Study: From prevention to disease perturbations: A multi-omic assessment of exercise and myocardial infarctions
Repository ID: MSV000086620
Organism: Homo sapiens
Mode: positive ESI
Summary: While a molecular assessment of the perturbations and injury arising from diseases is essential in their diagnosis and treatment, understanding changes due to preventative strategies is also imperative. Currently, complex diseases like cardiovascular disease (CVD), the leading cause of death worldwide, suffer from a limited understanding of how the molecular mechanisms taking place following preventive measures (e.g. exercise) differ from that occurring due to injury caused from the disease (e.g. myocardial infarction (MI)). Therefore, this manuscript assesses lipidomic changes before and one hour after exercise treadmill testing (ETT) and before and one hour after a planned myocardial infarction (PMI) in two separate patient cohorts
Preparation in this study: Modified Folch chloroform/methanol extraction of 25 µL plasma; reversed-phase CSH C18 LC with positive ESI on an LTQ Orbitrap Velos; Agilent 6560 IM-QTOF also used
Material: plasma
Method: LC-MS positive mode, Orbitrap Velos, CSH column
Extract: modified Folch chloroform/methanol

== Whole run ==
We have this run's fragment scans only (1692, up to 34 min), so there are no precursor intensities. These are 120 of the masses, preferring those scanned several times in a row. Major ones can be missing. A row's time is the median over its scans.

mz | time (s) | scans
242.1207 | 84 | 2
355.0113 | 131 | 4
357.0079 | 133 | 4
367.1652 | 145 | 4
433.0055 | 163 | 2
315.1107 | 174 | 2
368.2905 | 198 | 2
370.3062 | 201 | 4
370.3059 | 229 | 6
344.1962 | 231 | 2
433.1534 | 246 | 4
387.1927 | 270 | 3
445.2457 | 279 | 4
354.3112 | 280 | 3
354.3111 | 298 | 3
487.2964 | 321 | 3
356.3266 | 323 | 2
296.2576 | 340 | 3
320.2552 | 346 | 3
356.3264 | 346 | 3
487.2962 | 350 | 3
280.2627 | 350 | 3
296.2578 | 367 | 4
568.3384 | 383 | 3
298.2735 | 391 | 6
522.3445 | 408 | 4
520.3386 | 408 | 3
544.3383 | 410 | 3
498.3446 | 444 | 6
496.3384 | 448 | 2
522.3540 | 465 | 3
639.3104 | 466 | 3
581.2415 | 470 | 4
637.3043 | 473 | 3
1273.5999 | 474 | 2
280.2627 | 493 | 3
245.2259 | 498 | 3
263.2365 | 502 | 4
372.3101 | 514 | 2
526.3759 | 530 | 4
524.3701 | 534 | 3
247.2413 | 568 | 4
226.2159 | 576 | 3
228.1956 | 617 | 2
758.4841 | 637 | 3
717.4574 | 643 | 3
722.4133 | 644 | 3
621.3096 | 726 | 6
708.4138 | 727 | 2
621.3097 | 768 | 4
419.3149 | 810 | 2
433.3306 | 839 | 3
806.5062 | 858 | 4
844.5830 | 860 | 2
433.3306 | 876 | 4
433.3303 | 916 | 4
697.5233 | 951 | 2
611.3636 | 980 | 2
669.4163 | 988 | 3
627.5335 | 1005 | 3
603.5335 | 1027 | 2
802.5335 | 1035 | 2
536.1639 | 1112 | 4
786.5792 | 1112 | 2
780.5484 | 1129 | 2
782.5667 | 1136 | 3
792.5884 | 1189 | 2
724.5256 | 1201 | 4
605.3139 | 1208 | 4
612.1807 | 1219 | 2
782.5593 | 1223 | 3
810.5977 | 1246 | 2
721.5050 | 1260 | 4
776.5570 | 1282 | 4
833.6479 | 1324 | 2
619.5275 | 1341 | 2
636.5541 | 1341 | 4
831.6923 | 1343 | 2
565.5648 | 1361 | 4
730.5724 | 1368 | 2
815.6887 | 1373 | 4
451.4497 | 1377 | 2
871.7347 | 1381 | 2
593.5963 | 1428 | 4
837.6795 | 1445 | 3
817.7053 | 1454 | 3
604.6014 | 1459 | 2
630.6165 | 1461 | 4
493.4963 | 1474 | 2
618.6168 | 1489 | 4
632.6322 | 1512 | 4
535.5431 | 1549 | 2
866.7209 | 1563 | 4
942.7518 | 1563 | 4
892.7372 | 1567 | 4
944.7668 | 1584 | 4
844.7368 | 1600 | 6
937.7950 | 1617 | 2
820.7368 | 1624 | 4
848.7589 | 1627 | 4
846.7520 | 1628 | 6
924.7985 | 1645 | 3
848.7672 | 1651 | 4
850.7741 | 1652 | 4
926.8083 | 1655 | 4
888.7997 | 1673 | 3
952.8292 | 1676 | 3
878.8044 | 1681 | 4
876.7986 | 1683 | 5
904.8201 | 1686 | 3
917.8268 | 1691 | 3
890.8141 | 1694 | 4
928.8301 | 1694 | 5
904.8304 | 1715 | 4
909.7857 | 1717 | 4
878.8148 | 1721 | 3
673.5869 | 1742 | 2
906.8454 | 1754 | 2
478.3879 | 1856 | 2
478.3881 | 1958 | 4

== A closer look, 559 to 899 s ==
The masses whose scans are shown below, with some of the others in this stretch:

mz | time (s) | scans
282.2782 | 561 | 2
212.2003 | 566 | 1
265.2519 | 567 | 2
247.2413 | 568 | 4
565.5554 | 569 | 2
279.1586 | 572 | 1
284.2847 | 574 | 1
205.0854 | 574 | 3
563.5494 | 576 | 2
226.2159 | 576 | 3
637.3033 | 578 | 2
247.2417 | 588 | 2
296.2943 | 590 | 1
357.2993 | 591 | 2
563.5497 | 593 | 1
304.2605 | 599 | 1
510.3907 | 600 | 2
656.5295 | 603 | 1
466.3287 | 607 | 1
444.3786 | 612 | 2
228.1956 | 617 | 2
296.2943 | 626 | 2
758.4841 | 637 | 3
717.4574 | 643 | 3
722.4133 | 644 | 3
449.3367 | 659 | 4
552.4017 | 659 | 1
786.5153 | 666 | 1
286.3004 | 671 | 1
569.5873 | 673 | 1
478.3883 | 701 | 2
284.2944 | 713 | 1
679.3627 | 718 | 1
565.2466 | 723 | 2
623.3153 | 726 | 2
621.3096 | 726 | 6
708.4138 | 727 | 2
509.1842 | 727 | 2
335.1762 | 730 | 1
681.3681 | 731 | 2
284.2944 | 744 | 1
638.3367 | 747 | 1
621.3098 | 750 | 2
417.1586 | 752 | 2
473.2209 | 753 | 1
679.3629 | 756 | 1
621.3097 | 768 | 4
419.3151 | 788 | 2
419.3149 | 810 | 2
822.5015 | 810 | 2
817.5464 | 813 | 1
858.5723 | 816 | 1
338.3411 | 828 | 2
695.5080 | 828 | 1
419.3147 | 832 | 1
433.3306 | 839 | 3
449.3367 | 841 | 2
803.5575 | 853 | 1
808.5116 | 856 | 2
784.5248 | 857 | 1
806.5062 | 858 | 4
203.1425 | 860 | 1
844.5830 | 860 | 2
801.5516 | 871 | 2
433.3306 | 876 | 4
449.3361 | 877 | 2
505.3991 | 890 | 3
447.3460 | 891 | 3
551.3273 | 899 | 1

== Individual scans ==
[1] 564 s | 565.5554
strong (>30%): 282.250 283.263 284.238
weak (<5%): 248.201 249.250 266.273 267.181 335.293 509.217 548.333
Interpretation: Tentative composition C36H71N2O2+. What was isolated is the M+2 isotope of that ion.

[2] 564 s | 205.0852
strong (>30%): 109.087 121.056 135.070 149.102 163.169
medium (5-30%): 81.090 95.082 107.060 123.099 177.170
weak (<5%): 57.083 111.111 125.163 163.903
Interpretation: Composition C12H13O3+; not identified further. A better scan would help confirm this. Some main peaks are unassigned, so the spectrum may be mixed.

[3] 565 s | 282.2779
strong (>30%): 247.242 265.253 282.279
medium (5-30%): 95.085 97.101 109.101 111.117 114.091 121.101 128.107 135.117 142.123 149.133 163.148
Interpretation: Tentatively the lipid FA 18:1 amide (C18H35NO, [M+H]+).
Peaks:
- 282.279 C18H36NO+ (precursor)
- 265.253 C18H33O+
- 247.242 C18H31+
- 149.133 C11H17+
- 142.123 C8H16NO+
- 135.117 C10H15+
- 128.107 C7H14NO+
- 121.101 C9H13+
- 114.091 C6H12NO+
- 111.117 C8H15+
- 109.101 C8H13+
- 97.101 C7H13+
- 95.085 C7H11+

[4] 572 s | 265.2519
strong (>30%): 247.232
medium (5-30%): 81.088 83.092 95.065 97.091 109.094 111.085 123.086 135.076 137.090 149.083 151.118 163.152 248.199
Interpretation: Tentative composition C18H33O+. A better scan would help confirm this. Some main peaks are unassigned, so the spectrum may be mixed.

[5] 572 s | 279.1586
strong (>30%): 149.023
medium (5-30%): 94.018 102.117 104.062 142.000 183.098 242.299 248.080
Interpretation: C16H23O4+; most likely C16H22O4 as [M+H]+. No structure assigned. Class: Benzene and substituted derivatives.
Peaks:
- 149.023 C8H5O3+
- 104.062 C8H8+•
Ranked candidates for C16H22O4 [M+H]+:
- Dibutyl phthalate, CCCCOC(=O)c1ccccc1C(=O)OCCCC, p=0.18
- Diisobutyl phthalate, CC(C)COC(=O)c1ccccc1C(=O)OCC(C)C, p=0.06
- Octyl hydrogen phthalate, CCCCCCCCOC(=O)c1ccccc1C(=O)O, p=0.06
- none of these, p=0.70

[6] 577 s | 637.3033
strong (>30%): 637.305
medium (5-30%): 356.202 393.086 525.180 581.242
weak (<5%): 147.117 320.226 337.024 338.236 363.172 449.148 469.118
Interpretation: Losses from the precursor: C4H8 to 581.242. Fragments with one fitting formula: 147.117 C11H15+. Ranked ion formulas (unconfirmed): C33H51O8P2+ 0.16. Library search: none.

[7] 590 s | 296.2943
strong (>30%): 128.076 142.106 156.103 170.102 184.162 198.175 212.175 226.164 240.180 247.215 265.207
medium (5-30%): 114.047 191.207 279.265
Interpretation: Tentative composition C19H38NO+. A better scan would help confirm this. Some main peaks are unassigned, so the spectrum may be mixed.

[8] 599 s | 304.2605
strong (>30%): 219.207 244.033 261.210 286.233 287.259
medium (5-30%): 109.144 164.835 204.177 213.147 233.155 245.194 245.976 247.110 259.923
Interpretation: Composition C18H35NNaO+; not identified further. Another ion of the same compound would help confirm this.

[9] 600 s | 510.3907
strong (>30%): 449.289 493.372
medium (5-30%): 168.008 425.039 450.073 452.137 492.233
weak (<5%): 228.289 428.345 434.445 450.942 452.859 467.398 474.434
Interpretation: Tentative composition C26H57NO6P+. Some main peaks are unassigned, so the spectrum may be mixed.

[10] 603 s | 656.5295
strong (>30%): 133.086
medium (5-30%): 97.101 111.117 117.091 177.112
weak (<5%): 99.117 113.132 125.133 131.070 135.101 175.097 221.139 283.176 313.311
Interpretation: [M+NH4]+ of C34H70O10; a weak lead is CCCCCCCCCCCCCCCCOCCOCCOCCOCCOCCOCCOCCOCCOCCO or something close to it. Class: Organooxygen compounds.
Peaks:
- 117.091 C6H13O2+
- 111.117 C8H15+
- 97.101 C7H13+

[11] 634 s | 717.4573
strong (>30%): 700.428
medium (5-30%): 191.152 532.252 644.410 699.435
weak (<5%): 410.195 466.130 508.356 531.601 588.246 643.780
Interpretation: Tentative composition C42H61N4O6+. A better scan would help confirm this.

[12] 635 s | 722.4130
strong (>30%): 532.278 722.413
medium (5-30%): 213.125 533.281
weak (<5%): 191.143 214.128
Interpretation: Tentatively Antioxidant TH-1790, Cc1cc(C(C)(C)C)c(O)c(C)c1Cn1c(=O)n(Cc2c(C)cc(C(C)(C)C)c(O)c2C)c(=O)n(Cc2c(C)cc(C(C)(C)C)c(O)c2C)c1=O (C42H57N3O6, [M+Na]+). Class: Benzene and substituted derivatives.
Peaks:
- 722.413 C42H57N3NaO6+ (precursor)
- 213.125 C13H18NaO+
- 191.143 C13H19O+
Ranked candidates for C42H57N3O6 [M+Na]+:
- Antioxidant TH-1790, Cc1cc(C(C)(C)C)c(O)c(C)c1Cn1c(=O)n(Cc2c(C)cc(C(C)(C)C)c(O)c2C)c(=O)n(Cc2c(C)cc(C(C)(C)C)c(O)c2C)c1=O, p=0.57
- CCc1cc(Cn2c(=O)n(Cc3cc(CC)c(O)c(C(C)(C)C)c3)c(=O)n(Cc3cc(CC)c(O)c(C(C)(C)C)c3)c2=O)cc(C(C)(C)C)c1O, p=0.04
- CC(C)c1cc(Cn2c(=O)n(Cc3cc(C(C)C)c(O)c(C(C)C)c3)c(=O)n(Cc3cc(C(C)C)c(O)c(C(C)C)c3)c2=O)cc(C(C)C)c1O, p=0.04
- none of these, p=0.35

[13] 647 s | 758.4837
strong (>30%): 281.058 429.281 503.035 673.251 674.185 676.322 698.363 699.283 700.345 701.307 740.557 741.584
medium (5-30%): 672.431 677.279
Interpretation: Tentative composition C44H64N5O6+. Another ion of the same compound would help confirm this. Some main peaks are unassigned, so the spectrum may be mixed.

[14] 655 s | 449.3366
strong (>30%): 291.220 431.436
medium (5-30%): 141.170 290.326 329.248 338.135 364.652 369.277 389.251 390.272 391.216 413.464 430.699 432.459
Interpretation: Tentative composition C26H45N2O4+. A better scan would help confirm this.

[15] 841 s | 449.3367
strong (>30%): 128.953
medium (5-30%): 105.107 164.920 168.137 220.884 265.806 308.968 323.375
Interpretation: Tentative composition C26H45N2O4+. A better scan would help confirm this.

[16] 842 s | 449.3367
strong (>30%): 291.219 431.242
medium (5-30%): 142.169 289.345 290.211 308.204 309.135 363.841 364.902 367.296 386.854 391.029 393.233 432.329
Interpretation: Tentative composition C26H45N2O4+. A better scan would help confirm this. Some main peaks are unassigned, so the spectrum may be mixed.

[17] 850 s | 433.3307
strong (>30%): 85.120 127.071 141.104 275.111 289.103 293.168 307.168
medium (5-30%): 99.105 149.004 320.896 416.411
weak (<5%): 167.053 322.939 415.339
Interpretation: Tentative composition C27H45O4+. A better scan would help confirm this. Some main peaks are unassigned, so the spectrum may be mixed.

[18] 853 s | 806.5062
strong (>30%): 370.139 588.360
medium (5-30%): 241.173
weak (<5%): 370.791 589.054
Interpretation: Tentative composition C48H69N3NaO6+. A better scan would help confirm this.

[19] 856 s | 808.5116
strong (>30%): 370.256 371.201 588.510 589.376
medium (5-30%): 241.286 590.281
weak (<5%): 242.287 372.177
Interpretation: Tentative composition C48H69N3NaO6+. What was isolated is the M+2 isotope of that ion.

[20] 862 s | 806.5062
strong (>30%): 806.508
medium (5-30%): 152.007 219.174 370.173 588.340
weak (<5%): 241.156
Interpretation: [M+Na]+ of C48H69N3O6; a weak lead is CC(C)Cc1cc(Cn2c(=O)n(Cc3cc(CC(C)C)c(O)c(C(C)(C)C)c3)c(=O)n(Cc3cc(CC(C)C)c(O)c(C(C)(C)C)c3)c2=O)cc(C(C)(C)C)c1O or something close to it. Class: Benzene and substituted derivatives.
Peaks:
- 806.508 C48H69N3NaO6+ (precursor)
- 588.340 C33H47N3NaO5+
- 370.173 C18H25N3NaO4+
- 241.156 C15H22NaO+
- 219.174 C15H23O+
- 152.007 C3H3N3NaO3+

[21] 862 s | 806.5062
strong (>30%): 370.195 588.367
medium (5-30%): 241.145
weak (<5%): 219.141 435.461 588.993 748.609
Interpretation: C48H69N3NaO6+; most likely C48H69N3O6 as [M+Na]+. No structure assigned. Class: Benzene and substituted derivatives. A better scan would help confirm this.
Peaks:
- 370.195 C15H29N3NaO6+

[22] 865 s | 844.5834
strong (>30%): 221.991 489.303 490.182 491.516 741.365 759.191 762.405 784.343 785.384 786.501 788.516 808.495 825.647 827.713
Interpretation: Tentative composition C49H83NO8P+. A better scan would help confirm this.

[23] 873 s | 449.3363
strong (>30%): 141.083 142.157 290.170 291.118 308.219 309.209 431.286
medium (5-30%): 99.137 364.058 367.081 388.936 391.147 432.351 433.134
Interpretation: Tentative composition C26H45N2O4+. A better scan would help confirm this. Some main peaks are unassigned, so the spectrum may be mixed.

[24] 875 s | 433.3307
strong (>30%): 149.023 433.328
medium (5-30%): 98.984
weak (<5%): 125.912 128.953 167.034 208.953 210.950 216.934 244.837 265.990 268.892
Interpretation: C27H45O4+; most likely C27H44O4 as [M+H]+. No structure assigned. Class: Benzene and substituted derivatives.
Peaks:
- 433.328 C27H45O4+ (precursor)
- 149.023 C8H5O3+
Ranked candidates for C27H44O4 [M+H]+:
- 2-O-decyl 1-O-nonyl benzene-1,2-dicarboxylate, CCCCCCCCCCOC(=O)c1ccccc1C(=O)OCCCCCCCCC, p=0.10
- none of these, p=0.90

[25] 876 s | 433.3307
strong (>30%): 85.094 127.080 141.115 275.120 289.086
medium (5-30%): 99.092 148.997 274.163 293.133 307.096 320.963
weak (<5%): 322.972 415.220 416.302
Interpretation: Tentative composition C27H45O4+. A better scan would help confirm this. Some main peaks are unassigned, so the spectrum may be mixed.

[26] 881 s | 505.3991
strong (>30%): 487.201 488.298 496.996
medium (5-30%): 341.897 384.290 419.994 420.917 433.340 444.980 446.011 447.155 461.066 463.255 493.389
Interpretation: Tentative composition C30H53N2O4+. A better scan would help confirm this.

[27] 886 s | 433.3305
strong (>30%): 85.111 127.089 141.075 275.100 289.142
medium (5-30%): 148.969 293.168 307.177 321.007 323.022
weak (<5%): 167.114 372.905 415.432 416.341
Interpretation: Tentative composition C27H45O4+. A better scan would help confirm this. Some main peaks are unassigned, so the spectrum may be mixed.

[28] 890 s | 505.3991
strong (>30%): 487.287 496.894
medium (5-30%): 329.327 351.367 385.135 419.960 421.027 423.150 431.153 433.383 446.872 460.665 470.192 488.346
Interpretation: Tentative composition C30H53N2O4+. A better scan would help confirm this.

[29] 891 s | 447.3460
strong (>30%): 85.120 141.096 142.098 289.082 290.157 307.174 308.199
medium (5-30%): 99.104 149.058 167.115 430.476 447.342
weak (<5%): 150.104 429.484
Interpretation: Tentative composition C28H47O4+. A better scan would help confirm this. Some main peaks are unassigned, so the spectrum may be mixed.

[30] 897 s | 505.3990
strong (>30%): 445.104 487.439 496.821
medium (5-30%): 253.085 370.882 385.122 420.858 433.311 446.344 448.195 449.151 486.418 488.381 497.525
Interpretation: Tentative composition C30H53N2O4+. A better scan would help confirm this.

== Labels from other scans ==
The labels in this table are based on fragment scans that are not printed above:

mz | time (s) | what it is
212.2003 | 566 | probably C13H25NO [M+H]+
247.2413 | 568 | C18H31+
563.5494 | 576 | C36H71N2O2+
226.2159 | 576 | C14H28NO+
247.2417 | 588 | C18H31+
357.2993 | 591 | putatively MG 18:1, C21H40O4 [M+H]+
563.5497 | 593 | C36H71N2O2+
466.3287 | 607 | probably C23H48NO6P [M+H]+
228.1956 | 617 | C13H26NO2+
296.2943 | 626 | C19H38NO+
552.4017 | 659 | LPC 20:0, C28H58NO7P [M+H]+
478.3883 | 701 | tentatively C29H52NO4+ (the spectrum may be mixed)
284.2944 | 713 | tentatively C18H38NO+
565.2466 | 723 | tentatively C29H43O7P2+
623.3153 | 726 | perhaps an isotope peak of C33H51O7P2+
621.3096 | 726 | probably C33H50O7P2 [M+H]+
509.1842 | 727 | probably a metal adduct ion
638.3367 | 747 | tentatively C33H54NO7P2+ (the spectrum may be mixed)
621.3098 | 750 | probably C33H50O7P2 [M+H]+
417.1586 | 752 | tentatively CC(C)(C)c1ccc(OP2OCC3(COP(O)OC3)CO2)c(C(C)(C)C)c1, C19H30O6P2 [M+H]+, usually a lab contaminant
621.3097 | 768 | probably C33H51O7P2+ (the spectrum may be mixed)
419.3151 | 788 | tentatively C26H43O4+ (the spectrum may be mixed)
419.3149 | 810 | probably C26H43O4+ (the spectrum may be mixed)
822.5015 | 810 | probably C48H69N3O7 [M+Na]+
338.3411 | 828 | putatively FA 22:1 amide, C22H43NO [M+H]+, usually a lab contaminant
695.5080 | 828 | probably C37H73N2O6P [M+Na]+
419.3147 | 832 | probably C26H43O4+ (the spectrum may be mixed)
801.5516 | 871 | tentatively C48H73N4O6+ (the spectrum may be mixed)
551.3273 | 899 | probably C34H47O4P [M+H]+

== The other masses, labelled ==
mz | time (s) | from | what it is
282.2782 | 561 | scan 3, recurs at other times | tentatively FA 18:1 amide, C18H35NO [M+H]+, usually a lab contaminant (perhaps background, or a peak's tail)
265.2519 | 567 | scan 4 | tentatively C18H33O+ (the spectrum may be mixed)
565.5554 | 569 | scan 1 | perhaps an isotope peak of C36H71N2O2+
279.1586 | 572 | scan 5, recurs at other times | probably C16H22O4 [M+H]+ (perhaps background, or a peak's tail)
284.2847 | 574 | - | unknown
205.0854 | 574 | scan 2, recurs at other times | probably C12H13O3+ (the spectrum may be mixed) (perhaps background, or a peak's tail)
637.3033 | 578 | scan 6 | unknown
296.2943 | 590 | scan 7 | tentatively C19H38NO+ (the spectrum may be mixed)
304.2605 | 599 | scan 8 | probably C18H35NNaO+
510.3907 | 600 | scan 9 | tentatively C26H57NO6P+ (the spectrum may be mixed)
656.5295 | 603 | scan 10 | tentatively CCCCCCCCCCCCCCCCOCCOCCOCCOCCOCCOCCOCCOCCOCCO or an isomer, C34H70O10 [M+NH4]+, usually a lab contaminant
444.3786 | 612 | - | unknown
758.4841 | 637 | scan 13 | tentatively C44H64N5O6+ (the spectrum may be mixed)
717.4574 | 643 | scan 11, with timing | probably [M+NH4]+ of the molecule that gives 722.4133 (tentatively Antioxidant TH-1790), usually a lab contaminant
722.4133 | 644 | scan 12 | tentatively Antioxidant TH-1790, C42H57N3O6 [M+Na]+, usually a lab contaminant
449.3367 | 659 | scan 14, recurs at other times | tentatively C26H45N2O4+ (perhaps background, or a peak's tail)
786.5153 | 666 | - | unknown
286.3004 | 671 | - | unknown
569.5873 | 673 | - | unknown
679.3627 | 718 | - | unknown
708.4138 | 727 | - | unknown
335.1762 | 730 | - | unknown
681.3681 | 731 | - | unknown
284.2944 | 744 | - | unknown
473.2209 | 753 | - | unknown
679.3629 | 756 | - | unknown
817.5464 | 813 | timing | probably [M+NH4]+ of the molecule that gives 822.5015 (C48H69N3O7)
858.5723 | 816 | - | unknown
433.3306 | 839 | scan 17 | tentatively C27H45O4+ (the spectrum may be mixed)
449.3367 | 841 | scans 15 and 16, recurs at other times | tentatively C26H45N2O4+ (perhaps background, or a peak's tail)
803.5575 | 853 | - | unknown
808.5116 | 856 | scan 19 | perhaps an isotope peak of C48H69N3NaO6+
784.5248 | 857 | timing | probably [M+H]+ of the molecule that gives 806.5062 (C48H69N3O6), usually a lab contaminant
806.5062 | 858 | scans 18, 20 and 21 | tentatively CC(C)Cc1cc(Cn2c(=O)n(Cc3cc(CC(C)C)c(O)c(C(C)(C)C)c3)c(=O)n(Cc3cc(CC(C)C)c(O)c(C(C)(C)C)c3)c2=O)cc(C(C)(C)C)c1O or an isomer, C48H69N3O6 [M+Na]+, usually a lab contaminant
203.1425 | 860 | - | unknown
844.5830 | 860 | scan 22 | tentatively C49H83NO8P+
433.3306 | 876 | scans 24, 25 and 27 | probably C27H44O4 [M+H]+
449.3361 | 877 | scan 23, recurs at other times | tentatively C26H45N2O4+ (the spectrum may be mixed) (perhaps background, or a peak's tail)
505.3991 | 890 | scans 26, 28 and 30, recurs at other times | tentatively C30H53N2O4+ (perhaps background, or a peak's tail)
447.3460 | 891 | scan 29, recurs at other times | tentatively C28H47O4+ (the spectrum may be mixed) (perhaps background, or a peak's tail)

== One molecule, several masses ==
- At 644 s, 2 masses probably come from one molecule, tentatively Antioxidant TH-1790 (C42H57N3O6), usually a lab contaminant: 722.4133 [M+Na]+ and 717.4574 [M+NH4]+.
- At 810 s, 2 masses probably come from one molecule, C48H69N3O7: 822.5015 [M+Na]+ and 817.5464 [M+NH4]+.
- At 858 s, 2 masses probably come from one molecule, tentatively CC(C)Cc1cc(Cn2c(=O)n(Cc3cc(CC(C)C)c(O)c(C(C)(C)C)c3)c(=O)n(Cc3cc(CC(C)C)c(O)c(C(C)(C)C)c3)c2=O)cc(C(C)(C)C)c1O or an isomer (C48H69N3O6), usually a lab contaminant: 806.5062 [M+Na]+ and 784.5248 [M+H]+.